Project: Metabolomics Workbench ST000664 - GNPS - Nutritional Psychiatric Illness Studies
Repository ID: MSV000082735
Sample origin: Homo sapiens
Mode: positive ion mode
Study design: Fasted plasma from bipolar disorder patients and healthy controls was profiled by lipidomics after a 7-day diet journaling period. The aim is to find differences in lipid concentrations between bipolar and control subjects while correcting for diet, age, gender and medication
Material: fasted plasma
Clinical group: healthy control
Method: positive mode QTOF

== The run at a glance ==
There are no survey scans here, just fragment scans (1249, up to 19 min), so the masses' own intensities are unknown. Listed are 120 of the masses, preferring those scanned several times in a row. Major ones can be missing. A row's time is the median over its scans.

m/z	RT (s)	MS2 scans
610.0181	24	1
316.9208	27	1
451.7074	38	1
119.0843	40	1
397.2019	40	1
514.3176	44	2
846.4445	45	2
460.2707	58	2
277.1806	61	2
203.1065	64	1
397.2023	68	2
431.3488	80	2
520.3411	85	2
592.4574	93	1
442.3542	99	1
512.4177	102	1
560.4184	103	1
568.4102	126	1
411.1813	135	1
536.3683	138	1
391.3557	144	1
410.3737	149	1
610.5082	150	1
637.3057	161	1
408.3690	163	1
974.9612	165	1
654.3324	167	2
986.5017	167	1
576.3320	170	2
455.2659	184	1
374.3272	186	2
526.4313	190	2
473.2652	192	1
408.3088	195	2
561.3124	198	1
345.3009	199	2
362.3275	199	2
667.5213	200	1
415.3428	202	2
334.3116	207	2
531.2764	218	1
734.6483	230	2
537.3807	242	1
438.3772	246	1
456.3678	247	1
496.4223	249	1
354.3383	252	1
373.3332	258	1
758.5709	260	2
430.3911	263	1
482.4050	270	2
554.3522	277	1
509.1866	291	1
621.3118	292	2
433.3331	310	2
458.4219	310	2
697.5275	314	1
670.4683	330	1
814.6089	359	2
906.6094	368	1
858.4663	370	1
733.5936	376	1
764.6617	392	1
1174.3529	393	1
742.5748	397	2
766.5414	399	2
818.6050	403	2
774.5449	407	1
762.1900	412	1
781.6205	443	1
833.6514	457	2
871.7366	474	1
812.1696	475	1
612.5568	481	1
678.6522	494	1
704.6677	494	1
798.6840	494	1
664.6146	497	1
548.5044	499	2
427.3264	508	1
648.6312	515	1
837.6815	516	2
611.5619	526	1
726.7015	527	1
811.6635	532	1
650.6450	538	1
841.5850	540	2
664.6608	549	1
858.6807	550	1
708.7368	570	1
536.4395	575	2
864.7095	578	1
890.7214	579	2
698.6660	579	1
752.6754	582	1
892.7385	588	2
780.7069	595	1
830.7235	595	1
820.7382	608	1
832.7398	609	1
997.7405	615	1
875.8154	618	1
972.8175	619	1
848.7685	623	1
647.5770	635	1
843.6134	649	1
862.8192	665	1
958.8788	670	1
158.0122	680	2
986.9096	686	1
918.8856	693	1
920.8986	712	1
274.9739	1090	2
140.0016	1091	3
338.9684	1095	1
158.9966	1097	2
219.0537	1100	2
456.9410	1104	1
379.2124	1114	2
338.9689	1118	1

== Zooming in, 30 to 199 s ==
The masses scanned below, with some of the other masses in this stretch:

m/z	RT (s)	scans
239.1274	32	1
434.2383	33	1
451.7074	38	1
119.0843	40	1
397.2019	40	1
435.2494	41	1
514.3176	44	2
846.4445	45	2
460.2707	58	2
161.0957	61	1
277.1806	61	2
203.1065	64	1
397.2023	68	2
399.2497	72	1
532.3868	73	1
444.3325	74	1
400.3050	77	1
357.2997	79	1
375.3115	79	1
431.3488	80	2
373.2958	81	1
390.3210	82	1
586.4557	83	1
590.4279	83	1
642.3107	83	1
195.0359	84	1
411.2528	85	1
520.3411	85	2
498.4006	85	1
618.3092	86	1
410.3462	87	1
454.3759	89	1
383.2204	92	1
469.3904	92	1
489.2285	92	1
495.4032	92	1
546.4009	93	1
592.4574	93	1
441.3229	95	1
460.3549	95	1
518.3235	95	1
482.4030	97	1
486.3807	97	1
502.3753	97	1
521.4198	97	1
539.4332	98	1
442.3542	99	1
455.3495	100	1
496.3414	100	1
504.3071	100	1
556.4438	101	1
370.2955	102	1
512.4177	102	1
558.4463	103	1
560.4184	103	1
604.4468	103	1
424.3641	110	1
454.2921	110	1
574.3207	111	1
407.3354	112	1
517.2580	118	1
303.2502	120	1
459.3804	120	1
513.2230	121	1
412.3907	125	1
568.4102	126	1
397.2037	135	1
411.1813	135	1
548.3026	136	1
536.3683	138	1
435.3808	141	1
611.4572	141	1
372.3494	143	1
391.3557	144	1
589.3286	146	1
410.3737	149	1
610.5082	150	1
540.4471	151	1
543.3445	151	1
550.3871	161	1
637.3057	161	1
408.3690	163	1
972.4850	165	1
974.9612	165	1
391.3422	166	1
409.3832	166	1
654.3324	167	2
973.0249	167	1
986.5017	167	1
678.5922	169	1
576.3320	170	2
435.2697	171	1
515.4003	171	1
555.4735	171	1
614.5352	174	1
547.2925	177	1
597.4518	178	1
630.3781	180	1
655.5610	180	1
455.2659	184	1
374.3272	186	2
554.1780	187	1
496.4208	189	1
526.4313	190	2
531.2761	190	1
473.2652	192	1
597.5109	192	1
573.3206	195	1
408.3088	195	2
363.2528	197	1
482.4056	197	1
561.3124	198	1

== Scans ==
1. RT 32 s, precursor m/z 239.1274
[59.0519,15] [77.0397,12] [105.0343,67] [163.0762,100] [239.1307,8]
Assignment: Ion C13H19O4+, likely [M+H]+ of C13H18O4; structure open. Confidence 0.97. Class: Benzene and substituted derivatives.
Peak assignments:
  77.0397: C6H5+
  105.0343: C7H5O+
  163.0762: C10H11O2+
  239.1307: precursor

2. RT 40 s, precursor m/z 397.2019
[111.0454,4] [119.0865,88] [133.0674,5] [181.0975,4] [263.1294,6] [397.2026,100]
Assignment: Composition C24H29O5+; not identified further. Confidence 0.96.
Ranked candidates for C24H30O6 [M+H-H2O]+:
  Dimethyldibenzylidene sorbitol, Cc1ccc(C2OC3COC(c4ccc(C)c(C)c4)OC3C(C(O)CO)O2)cc1C, p=0.21
  Cc1ccc(C)c(C2OC3COC(c4cc(C)ccc4C)OC3C(C(O)CO)O2)c1, p=0.07
  not listed, p=0.72
Peak assignments:
  111.0454: C6H7O2+
  119.0865: C9H11+
  263.1294: C15H19O4+
  397.2026: precursor

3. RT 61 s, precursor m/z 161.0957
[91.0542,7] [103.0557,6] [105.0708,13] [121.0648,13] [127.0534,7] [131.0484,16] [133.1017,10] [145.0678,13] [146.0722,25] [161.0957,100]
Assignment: Composition C11H13O+; not identified further. Confidence 1.00.
Peak assignments:
  91.0542: C7H7+
  105.0708: C8H9+
  121.0648: C8H9O+
  127.0534: C10H7+
  131.0484: C9H7O+
  133.1017: C10H13+
  146.0722: C10H10O+•
  161.0957: precursor

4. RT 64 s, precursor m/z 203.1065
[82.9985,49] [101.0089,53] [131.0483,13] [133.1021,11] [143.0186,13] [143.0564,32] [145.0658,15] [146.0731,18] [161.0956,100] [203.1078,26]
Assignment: Composition C13H15O2+; not identified further. This ion alone may not settle the call. Confidence 0.98.
Peak assignments:
  131.0483: C9H7O+
  133.1021: C10H13+
  145.0658: C10H9O+
  146.0731: C10H10O+•
  161.0956: C11H13O+
  203.1078: precursor

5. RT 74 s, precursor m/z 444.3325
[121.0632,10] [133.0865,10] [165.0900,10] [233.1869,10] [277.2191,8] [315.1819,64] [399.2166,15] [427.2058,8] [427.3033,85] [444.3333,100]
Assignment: Tentatively CC(C)(C)CC(C)(C)c1ccc(OCCOCCOCCOCCOCCO)cc1 (C24H42O6, [M+NH4]+). Confidence 0.69. Class: Benzene and substituted derivatives. This scan alone may not settle the call.
Ranked candidates for C24H42O6 [M+NH4]+:
  CC(C)(C)CC(C)(C)c1ccc(OCCOCCOCCOCCOCCO)cc1, p=0.69
  CCCCCC(C)(C)c1ccc(OCCOCCOCCOCCOCCO)cc1, p=0.05
  not listed, p=0.26
Peak assignments:
  165.0900: C10H13O2+
  315.1819: C16H27O6+
  427.3033: C24H43O6+
  444.3333: precursor

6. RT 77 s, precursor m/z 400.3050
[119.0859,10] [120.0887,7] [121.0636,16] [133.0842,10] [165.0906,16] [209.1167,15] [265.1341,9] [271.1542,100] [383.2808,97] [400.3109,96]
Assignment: Neutral losses: NH3 to 383.2808. Tentative formulas, best first: C22H42NO5+ 0.89. If right, neutral C22H38O5, [M+NH4]+. Assuming C22H42NO5+: fragment formulas: 383.2808 C22H39O5+, 271.1542 C14H23O5+, 209.1167 C12H17O3+, 165.0906 C10H13O2+, 119.0859 C9H11+. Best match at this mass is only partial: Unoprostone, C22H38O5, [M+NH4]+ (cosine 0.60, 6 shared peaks).

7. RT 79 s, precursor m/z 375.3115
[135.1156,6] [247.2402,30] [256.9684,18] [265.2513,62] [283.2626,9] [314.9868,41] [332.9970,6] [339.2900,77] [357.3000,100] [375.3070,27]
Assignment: Tentatively the lipid MG 18:0;O (C21H42O5, [M+H]+). Confidence 0.67.
Peak assignments:
  265.2513: C18H33O+
  283.2626: C18H35O2+
  339.2900: C21H39O3+
  357.3000: C21H41O4+
  375.3070: precursor

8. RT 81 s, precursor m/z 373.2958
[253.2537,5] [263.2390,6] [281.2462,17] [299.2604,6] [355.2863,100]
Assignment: Composition C21H41O5+; not identified further. Confidence 1.00. Class: Glycerolipids.
Peak assignments:
  253.2537: C17H33O+
  263.2390: C18H31O+
  281.2462: C18H33O2+
  299.2604: C18H35O3+
  355.2863: C21H39O4+

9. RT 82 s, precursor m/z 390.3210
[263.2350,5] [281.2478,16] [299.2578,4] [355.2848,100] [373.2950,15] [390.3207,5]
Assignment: Ion C21H44NO5+, likely [M+NH4]+ of C21H40O5; structure open. Confidence 0.99. Class: Glycerolipids.
Peak assignments:
  281.2478: C18H33O2+
  299.2578: C18H35O3+
  355.2848: C21H39O4+
  373.2950: C21H41O5+
  390.3207: precursor

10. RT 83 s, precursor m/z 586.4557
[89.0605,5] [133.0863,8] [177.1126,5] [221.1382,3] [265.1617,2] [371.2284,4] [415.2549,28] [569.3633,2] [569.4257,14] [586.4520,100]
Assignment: [M+NH4]+ of C29H60O10; a weak lead is CCCCCCCCCCCOCCOCCOCCOCCOCCOCCOCCOCCOCCO or something close to it. Confidence 0.50. Class: Organooxygen compounds.
Ranked candidates for C29H60O10 [M+NH4]+:
  CCCCCCCCCCCOCCOCCOCCOCCOCCOCCOCCOCCOCCO, p=0.24
  CCCCCCCCCC(C)OCCOCCOCCOCCOCCOCCOCCOCCOCCO (in silico), p=0.05
  not listed, p=0.71
Peak assignments:
  89.0605: C4H9O2+
  133.0863: C6H13O3+
  177.1126: C8H17O4+
  221.1382: C10H21O5+
  371.2284: C16H35O9+
  415.2549: C18H39O10+
  569.4257: C29H61O10+
  586.4520: precursor

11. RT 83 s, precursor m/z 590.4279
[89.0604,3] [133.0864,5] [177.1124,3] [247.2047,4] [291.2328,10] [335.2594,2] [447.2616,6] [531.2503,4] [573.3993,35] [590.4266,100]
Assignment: Ion C31H60NO9+, likely [M+NH4]+ of C31H56O9; structure open. Confidence 0.95. Class: Phenol ethers.
Ranked candidates for C31H56O9 [M+NH4]+:
  CCCCCCCCCc1ccc(OCCOCCOCCOCCOCCOCCOCCOCCO)cc1, p=0.43
  CCCCCCC(C)(C)c1ccc(OCCOCCOCCOCCOCCOCCOCCOCCO)cc1, p=0.11
  CCCCC(CCCC)c1ccc(OCCOCCOCCOCCOCCOCCOCCOCCO)cc1, p=0.04
  CCC(C)CCC(CC)c1ccc(OCCOCCOCCOCCOCCOCCOCCOCCO)cc1, p=0.04
  not listed, p=0.38
Peak assignments:
  247.2047: C17H27O+
  291.2328: C19H31O2+
  447.2616: C22H39O9+
  573.3993: C31H57O9+
  590.4266: precursor

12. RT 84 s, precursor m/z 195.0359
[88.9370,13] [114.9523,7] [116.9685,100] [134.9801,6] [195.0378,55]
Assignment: Reads as inorganic or metal-containing ion. Confidence 0.80.

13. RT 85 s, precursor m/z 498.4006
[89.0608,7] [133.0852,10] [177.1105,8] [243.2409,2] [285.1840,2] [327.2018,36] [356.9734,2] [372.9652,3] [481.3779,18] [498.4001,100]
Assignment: Ion C25H56NO8+, likely [M+NH4]+ of C25H52O8; structure open. Confidence 0.97. Class: Organooxygen compounds.
Peak assignments:
  89.0608: C4H9O2+
  133.0852: C6H13O3+
  327.2018: C14H31O8+
  481.3779: C25H53O8+
  498.4001: precursor

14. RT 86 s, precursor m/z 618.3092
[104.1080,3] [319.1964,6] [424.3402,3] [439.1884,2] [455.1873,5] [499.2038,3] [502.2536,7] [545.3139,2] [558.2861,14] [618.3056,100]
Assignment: Neutral losses: C2H4O2 to 558.2861. Fragments with one fitting formula: 104.1080 C5H14NO+. Often a marker: 104.1080 (choline); isomers are possible.

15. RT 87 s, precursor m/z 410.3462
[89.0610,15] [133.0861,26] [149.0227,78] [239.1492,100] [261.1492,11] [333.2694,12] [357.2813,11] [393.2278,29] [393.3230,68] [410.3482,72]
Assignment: Ion C21H48NO6+, likely [M+NH4]+ of C21H44O6; structure open. Confidence 0.96. Class: Organooxygen compounds.
Ranked candidates for C21H44O6 [M+NH4]+:
  2-[2-[2-[2-(2-undecoxyethoxy)ethoxy]ethoxy]ethoxy]ethanol, CCCCCCCCCCCOCCOCCOCCOCCOCCO, p=0.38
  CCCCCCC(C)CCCOCCOCCOCCOCCOCCO, p=0.10
  CCCCCCCC(C)CCOCCOCCOCCOCCOCCO, p=0.10
  CC(C)CCCCCCCCOCCOCCOCCOCCOCCO, p=0.04
  CCCCC(CC)CCCCOCCOCCOCCOCCOCCO, p=0.03
  not listed, p=0.35
Peak assignments:
  239.1492: C10H23O6+
  393.3230: C21H45O6+
  410.3482: precursor

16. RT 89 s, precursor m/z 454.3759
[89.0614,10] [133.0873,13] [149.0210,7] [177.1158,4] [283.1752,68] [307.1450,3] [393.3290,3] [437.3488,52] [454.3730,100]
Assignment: [M+NH4]+ of C23H48O7; a weak lead is CCCCCCCCCCCOCCOCCOCCOCCOCCOCCO or something close to it. Confidence 0.50. Class: Organooxygen compounds.
Ranked candidates for C23H48O7 [M+NH4]+:
  CCCCCCCCCCCOCCOCCOCCOCCOCCOCCO, p=0.39
  CCCCCCCCCC(C)OCCOCCOCCOCCOCCOCCO (in silico), p=0.03
  not listed, p=0.58
Peak assignments:
  133.0873: C6H13O3+
  283.1752: C12H27O7+
  437.3488: C23H49O7+
  454.3730: precursor

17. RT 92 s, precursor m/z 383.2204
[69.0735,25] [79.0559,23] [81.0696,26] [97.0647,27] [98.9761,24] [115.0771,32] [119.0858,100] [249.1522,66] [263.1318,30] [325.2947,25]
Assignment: Fragments with one fitting formula: 119.0858 C9H11+, 81.0696 C6H9+.

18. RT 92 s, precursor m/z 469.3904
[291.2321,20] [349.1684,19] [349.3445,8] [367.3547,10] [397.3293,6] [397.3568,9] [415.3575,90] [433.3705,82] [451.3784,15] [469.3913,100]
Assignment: Ion C28H53O5+, likely [M+H]+ of C28H52O5; structure open. Confidence 0.84.
Peak assignments:
  349.3445: C24H45O+
  397.3293: C24H45O4+
  415.3575: C28H47O2+
  433.3705: C28H49O3+
  451.3784: C28H51O4+
  469.3913: precursor

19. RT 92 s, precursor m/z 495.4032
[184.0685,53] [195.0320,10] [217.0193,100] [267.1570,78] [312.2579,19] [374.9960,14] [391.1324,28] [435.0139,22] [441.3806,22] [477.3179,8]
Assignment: Best ion formula, uncertain: C25H55N2O7+. This ion alone may not settle the call.

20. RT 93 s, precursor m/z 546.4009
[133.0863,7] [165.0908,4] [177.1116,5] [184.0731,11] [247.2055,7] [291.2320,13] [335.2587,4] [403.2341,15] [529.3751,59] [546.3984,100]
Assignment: Ion C29H56NO8+, likely [M+NH4]+ of C29H52O8; structure open. Confidence 0.99. Class: Benzene and substituted derivatives.
Ranked candidates for C29H52O8 [M+NH4]+:
  CCCCCCC(C)(C)c1ccc(OCCOCCOCCOCCOCCOCCOCCO)cc1, p=0.31
  CCCCCCCCCc1ccc(OCCOCCOCCOCCOCCOCCOCCO)cc1, p=0.15
  CCC(C)CCC(CC)c1ccc(OCCOCCOCCOCCOCCOCCOCCO)cc1, p=0.05
  CC(C)CCCCCCc1ccc(OCCOCCOCCOCCOCCOCCOCCO)cc1, p=0.04
  not listed, p=0.45
Peak assignments:
  165.0908: C10H13O2+
  247.2055: C17H27O+
  291.2320: C19H31O2+
  403.2341: C20H35O8+
  529.3751: C29H53O8+
  546.3984: precursor

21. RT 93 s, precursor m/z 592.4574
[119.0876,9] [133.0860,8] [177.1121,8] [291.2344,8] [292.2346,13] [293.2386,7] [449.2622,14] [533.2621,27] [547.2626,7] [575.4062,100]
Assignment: Best ion formula, uncertain: C35H62NO6+. This spectrum alone may not be enough to confirm it.

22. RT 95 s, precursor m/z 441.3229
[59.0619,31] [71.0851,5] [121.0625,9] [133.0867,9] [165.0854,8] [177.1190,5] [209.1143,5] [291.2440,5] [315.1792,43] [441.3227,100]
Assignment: Fragments with one fitting formula: 133.0867 C6H13O3+, 71.0851 C5H11+. Often a marker: 133.0867 (polyethylene glycol unit); isomers are possible.

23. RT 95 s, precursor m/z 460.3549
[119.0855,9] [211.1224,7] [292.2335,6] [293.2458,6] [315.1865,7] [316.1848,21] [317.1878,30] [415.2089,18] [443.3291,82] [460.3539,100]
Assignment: Best ion formula, uncertain: C25H48NO6+. The selected precursor is its M+2 isotope peak.

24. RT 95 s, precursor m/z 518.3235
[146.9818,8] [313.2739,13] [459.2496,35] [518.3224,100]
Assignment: Tentatively the lipid LPC 16:0 (C24H50NO7P, [M+Na]+). Confidence 0.64.
Peak assignments:
  146.9818: C2H5NaO4P+
  313.2739: C19H37O3+
  459.2496: C21H41NaO7P+
  518.3224: precursor

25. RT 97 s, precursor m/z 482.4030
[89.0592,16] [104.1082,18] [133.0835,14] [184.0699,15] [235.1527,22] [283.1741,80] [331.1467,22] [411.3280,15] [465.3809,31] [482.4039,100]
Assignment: Fragments with one fitting formula: 104.1082 C5H14NO+, 89.0592 C4H9O2+. Often a marker: 104.1082 (choline), 89.0592 (polyethylene glycol unit); isomers are possible.

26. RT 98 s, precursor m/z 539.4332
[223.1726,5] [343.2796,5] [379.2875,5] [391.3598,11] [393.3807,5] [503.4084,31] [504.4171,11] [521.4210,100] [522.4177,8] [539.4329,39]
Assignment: Ion C32H59O6+, likely [M+H]+ of C32H58O6; structure open. Confidence 0.70.
Ranked candidates for C32H58O6 [M+H]+:
  13,20-dioxodotriacontanedioic acid, O=C(O)CCCCCCCCCCCC(=O)CCCCCCC(=O)CCCCCCCCCCCC(=O)O, p=0.11
  not listed, p=0.89
Peak assignments:
  379.2875: C23H39O4+
  391.3598: C26H47O2+
  503.4084: C32H55O4+
  504.4171: C32H56O4+•
  521.4210: C32H57O5+
  539.4329: precursor

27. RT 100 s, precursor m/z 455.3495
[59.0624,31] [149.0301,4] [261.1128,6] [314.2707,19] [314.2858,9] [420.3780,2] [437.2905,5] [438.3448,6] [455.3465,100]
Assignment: Best ion formula, uncertain: C25H47N2O5+. This ion alone may not settle the call.

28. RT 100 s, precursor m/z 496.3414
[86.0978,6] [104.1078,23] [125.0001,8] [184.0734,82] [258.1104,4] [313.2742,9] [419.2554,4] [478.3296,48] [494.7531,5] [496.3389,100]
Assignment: Elutes with scan 24, and the two masses fit one molecule, C24H50NO7P, as [M+Na]+ there and [M+H]+ here. [M+H]+ of LPC 16:0, C24H50NO7P (rule-based lipid annotation). Branching and the place of the chain on the backbone are not determined.
Peak assignments:
  104.1078: C5H14NO+
  125.0001: C2H6O4P+
  184.0734: C5H15NO4P+
  258.1104: C8H21NO6P+
  313.2742: C19H37O3+
  419.2554: C21H40O6P+
  478.3296: C24H49NO6P+
  496.3389: precursor

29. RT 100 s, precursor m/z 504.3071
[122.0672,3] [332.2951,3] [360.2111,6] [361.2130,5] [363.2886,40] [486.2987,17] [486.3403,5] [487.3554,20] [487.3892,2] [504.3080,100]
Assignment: Lipid: LPE 20:3 (C25H46NO7P, [M+H]+).
Peak assignments:
  332.2951: C22H38NO+
  361.2130: C18H34O5P+
  363.2886: C23H39O3+
  486.2987: C25H45NO6P+
  504.3080: precursor

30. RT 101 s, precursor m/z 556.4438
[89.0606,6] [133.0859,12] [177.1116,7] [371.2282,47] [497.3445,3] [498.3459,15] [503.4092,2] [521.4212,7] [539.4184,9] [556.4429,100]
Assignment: [M+NH4]+ of C28H58O9; a weak lead is Octaethylene glycol monododecyl ether, CCCCCCCCCCCCOCCOCCOCCOCCOCCOCCOCCOCCO or something close to it. Confidence 0.60. Class: Organooxygen compounds.
Peak assignments:
  89.0606: C4H9O2+
  133.0859: C6H13O3+
  177.1116: C8H17O4+
  371.2282: C16H35O9+
  539.4184: C28H59O9+
  556.4429: precursor

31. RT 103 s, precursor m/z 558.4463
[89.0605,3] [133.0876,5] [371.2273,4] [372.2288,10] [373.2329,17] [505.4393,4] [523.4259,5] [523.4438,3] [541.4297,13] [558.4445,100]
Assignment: Best ion formula, uncertain: C28H62NO9+. The selected precursor is its M+2 isotope peak.

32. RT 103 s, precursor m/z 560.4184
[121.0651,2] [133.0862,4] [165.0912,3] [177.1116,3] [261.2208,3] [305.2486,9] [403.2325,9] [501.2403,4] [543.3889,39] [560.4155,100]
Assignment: Ion C30H58NO8+, likely [M+NH4]+ of C30H54O8; structure open. Confidence 0.95.
Ranked candidates for C30H54O8 [M+NH4]+:
  CCCCCCCCCCc1ccc(OCCOCCOCCOCCOCCOCCOCCO)cc1 (in silico), p=0.11
  CCCCCCCC(C)(C)c1ccc(OCCOCCOCCOCCOCCOCCOCCO)cc1 (in silico), p=0.04
  not listed, p=0.85
Peak assignments:
  121.0651: C8H9O+
  165.0912: C10H13O2+
  261.2208: C18H29O+
  305.2486: C20H33O2+
  403.2325: C20H35O8+
  543.3889: C30H55O8+
  560.4155: precursor

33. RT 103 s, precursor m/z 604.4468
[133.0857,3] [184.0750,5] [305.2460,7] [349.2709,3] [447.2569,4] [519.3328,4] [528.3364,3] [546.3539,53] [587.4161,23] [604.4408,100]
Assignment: Best ion formula, uncertain: C32H62NO9+.

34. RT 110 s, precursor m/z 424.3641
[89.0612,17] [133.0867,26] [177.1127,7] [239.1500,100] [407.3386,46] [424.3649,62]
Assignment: Likely Laureth-5, CCCCCCCCCCCCOCCOCCOCCOCCOCCO or a close isomer (C22H46O6, [M+NH4]+). Confidence 0.78. Class: Organooxygen compounds.
Peak assignments:
  239.1500: C10H23O6+
  407.3386: C22H47O6+
  424.3649: precursor

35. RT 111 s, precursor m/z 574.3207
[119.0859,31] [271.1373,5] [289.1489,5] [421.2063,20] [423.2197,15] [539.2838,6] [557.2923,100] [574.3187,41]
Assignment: Neutral losses: NH3 to 557.2923. Fragments with one fitting formula: 119.0859 C9H11+.

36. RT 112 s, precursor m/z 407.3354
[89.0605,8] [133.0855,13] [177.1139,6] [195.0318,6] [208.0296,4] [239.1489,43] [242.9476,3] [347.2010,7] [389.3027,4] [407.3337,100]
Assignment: Elutes with scan 34, and the two masses fit one molecule, C22H46O6, as [M+NH4]+ there and [M+H]+ here. [M+H]+ of C22H46O6; a weak lead is Laureth-5, CCCCCCCCCCCCOCCOCCOCCOCCOCCO or something close to it. Confidence 0.57. Class: Organooxygen compounds.
Ranked candidates for C22H46O6 [M+H]+:
  Laureth-5, CCCCCCCCCCCCOCCOCCOCCOCCOCCO, p=0.30
  CCCCCCCCCCC(C)OCCOCCOCCOCCOCCO, p=0.06
  not listed, p=0.64
Peak assignments:
  239.1489: C10H23O6+
  407.3337: precursor

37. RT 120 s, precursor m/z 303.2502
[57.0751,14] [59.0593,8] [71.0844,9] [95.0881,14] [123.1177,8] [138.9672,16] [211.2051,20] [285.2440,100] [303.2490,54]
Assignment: Fragments with one fitting formula: 59.0593 C2H7N2+. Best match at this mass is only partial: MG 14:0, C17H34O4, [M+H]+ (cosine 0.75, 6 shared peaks).

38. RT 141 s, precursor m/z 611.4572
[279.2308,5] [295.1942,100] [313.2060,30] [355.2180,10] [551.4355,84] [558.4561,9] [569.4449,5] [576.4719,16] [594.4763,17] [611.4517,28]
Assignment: Neutral losses: C2H4O2 to 551.4355. Tentative formulas, best first: C41H59N2O2+ 0.13.

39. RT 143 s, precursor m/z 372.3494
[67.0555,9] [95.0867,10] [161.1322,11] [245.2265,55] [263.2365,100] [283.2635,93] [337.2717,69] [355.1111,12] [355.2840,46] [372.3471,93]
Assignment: Best ion formula, uncertain: C22H46NO3+. This spectrum alone may not be enough to confirm it. Much of the strong signal is not assigned to this ion.

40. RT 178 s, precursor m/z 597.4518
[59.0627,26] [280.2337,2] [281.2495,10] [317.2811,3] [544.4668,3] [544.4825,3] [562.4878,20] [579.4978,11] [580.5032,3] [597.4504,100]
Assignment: Best ion formula, uncertain: C36H62NaO5+. This ion alone may not settle the call.

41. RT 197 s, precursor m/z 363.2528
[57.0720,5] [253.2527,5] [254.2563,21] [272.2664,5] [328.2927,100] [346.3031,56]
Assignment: Best ion formula, uncertain: C22H35O4+. Much of the strong signal is not assigned to this ion.

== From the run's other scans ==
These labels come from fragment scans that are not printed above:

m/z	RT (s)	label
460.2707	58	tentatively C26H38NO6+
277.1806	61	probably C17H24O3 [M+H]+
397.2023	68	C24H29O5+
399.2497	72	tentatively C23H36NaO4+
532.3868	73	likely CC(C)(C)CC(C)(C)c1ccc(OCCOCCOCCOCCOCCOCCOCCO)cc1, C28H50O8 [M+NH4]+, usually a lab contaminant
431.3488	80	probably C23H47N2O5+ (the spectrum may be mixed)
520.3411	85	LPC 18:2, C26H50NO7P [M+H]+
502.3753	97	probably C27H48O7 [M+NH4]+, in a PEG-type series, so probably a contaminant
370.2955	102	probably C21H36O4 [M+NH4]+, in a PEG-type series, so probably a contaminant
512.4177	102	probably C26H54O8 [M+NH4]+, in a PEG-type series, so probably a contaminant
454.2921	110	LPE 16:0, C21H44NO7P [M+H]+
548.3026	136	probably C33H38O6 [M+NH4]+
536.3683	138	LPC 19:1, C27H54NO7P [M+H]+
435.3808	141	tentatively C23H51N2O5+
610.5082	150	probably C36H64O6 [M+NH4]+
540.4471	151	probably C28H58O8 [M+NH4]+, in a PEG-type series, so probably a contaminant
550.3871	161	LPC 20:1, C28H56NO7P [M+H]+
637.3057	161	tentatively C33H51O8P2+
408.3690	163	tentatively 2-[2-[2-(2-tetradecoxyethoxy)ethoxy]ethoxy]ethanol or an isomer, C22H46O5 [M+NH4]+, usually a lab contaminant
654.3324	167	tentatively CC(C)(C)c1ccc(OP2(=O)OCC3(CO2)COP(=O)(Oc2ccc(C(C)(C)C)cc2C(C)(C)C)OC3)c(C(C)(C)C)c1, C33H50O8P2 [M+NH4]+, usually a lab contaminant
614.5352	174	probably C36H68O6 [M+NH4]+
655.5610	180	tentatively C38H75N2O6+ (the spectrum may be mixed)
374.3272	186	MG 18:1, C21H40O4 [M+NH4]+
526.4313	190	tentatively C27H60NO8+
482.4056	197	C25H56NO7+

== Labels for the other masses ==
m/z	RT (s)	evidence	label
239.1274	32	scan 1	probably C13H18O4 [M+H]+
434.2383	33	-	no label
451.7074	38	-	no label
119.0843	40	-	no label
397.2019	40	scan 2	C24H29O5+
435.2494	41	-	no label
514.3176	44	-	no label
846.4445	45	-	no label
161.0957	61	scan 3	C11H13O+
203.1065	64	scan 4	probably C13H15O2+
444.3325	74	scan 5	tentatively CC(C)(C)CC(C)(C)c1ccc(OCCOCCOCCOCCOCCO)cc1, C24H42O6 [M+NH4]+, usually a lab contaminant
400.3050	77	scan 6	no label
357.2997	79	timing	probably [M+H-H2O]+ of the molecule that gives 375.3115 (tentatively MG 18:0;O)
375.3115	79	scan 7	tentatively MG 18:0;O, C21H42O5 [M+H]+
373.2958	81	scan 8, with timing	probably [M+H]+ of the molecule that gives 390.3210 (C21H40O5)
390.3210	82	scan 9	probably C21H40O5 [M+NH4]+
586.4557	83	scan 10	tentatively CCCCCCCCCCCOCCOCCOCCOCCOCCOCCOCCOCCOCCO or an isomer, C29H60O10 [M+NH4]+, usually a lab contaminant
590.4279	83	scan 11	probably C31H56O9 [M+NH4]+, in a PEG-type series, so probably a contaminant
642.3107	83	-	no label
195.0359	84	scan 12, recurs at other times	probably an inorganic or metal-containing ion (perhaps background, or a peak's tail)
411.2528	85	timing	probably [M+K]+ of the molecule that gives 390.3210 (C21H40O5)
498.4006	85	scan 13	probably C25H52O8 [M+NH4]+
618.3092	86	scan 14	no label
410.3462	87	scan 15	probably C21H44O6 [M+NH4]+
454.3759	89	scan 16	tentatively CCCCCCCCCCCOCCOCCOCCOCCOCCOCCO or an isomer, C23H48O7 [M+NH4]+, usually a lab contaminant
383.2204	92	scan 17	no label
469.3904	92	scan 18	probably C28H52O5 [M+H]+
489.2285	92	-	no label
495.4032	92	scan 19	tentatively C25H55N2O7+
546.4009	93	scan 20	probably C29H52O8 [M+NH4]+, in a PEG-type series, so probably a contaminant
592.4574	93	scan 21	tentatively C35H62NO6+
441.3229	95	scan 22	no label
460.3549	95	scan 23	perhaps an isotope peak of C25H48NO6+
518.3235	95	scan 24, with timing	probably [M+Na]+ of the molecule that gives 496.3414 (LPC 16:0)
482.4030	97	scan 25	no label
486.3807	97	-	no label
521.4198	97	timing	probably [M+H-H2O]+ of the molecule that gives 539.4332 (C32H58O6)
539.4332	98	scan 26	probably C32H58O6 [M+H]+
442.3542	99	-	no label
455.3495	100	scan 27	tentatively C25H47N2O5+
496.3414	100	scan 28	LPC 16:0, C24H50NO7P [M+H]+
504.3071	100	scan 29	LPE 20:3, C25H46NO7P [M+H]+
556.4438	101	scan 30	tentatively Octaethylene glycol monododecyl ether or an isomer, C28H58O9 [M+NH4]+, usually a lab contaminant
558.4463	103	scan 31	perhaps an isotope peak of C28H62NO9+
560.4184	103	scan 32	probably C30H54O8 [M+NH4]+
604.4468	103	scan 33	tentatively C32H62NO9+
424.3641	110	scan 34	likely Laureth-5 or an isomer, C22H46O6 [M+NH4]+, usually a lab contaminant
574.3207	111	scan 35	no label
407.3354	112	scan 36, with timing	probably [M+H]+ of the molecule that gives 424.3641 (likely Laureth-5 or an isomer), usually a lab contaminant
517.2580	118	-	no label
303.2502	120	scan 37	no label
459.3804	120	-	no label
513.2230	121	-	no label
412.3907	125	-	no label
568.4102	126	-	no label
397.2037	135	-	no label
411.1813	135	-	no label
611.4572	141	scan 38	no label
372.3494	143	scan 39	tentatively C22H46NO3+ (the spectrum may be mixed)
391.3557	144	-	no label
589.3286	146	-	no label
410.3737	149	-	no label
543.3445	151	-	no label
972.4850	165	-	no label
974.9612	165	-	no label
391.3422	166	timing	probably [M+H]+ of the molecule that gives 408.3690 (C22H46O5), usually a lab contaminant
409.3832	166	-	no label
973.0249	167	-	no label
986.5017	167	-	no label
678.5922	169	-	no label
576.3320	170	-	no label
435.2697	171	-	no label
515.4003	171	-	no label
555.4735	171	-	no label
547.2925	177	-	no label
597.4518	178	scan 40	tentatively C36H62NaO5+
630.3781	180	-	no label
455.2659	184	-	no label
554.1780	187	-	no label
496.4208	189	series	probably a PEG-type polymer or detergent, one of a series with steps of C2H4O
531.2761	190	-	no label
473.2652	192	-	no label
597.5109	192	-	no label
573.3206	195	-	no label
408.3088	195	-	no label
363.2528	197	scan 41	tentatively C22H35O4+ (the spectrum may be mixed)
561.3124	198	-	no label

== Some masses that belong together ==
- At 79 s, 2 masses probably come from one molecule, tentatively MG 18:0;O (C21H42O5): 375.3115 [M+H]+ and 357.2997 [M+H-H2O]+.
- At 82 s, 3 masses probably come from one molecule, C21H40O5: 390.3210 [M+NH4]+, 373.2958 [M+H]+ and 411.2528 [M+K]+.
- At 98 s, 2 masses probably come from one molecule, C32H58O6: 539.4332 [M+H]+ and 521.4198 [M+H-H2O]+.
- At 100 s, 2 masses probably come from one molecule, LPC 16:0 (C24H50NO7P): 496.3414 [M+H]+ and 518.3235 [M+Na]+.
- At 110 s, 2 masses probably come from one molecule, likely Laureth-5 or an isomer (C22H46O6), usually a lab contaminant: 424.3641 [M+NH4]+ and 407.3354 [M+H]+.
- At 163 s, 2 masses probably come from one molecule, tentatively 2-[2-[2-(2-tetradecoxyethoxy)ethoxy]ethoxy]ethanol or an isomer (C22H46O5), usually a lab contaminant: 408.3690 [M+NH4]+ and 391.3422 [M+H]+.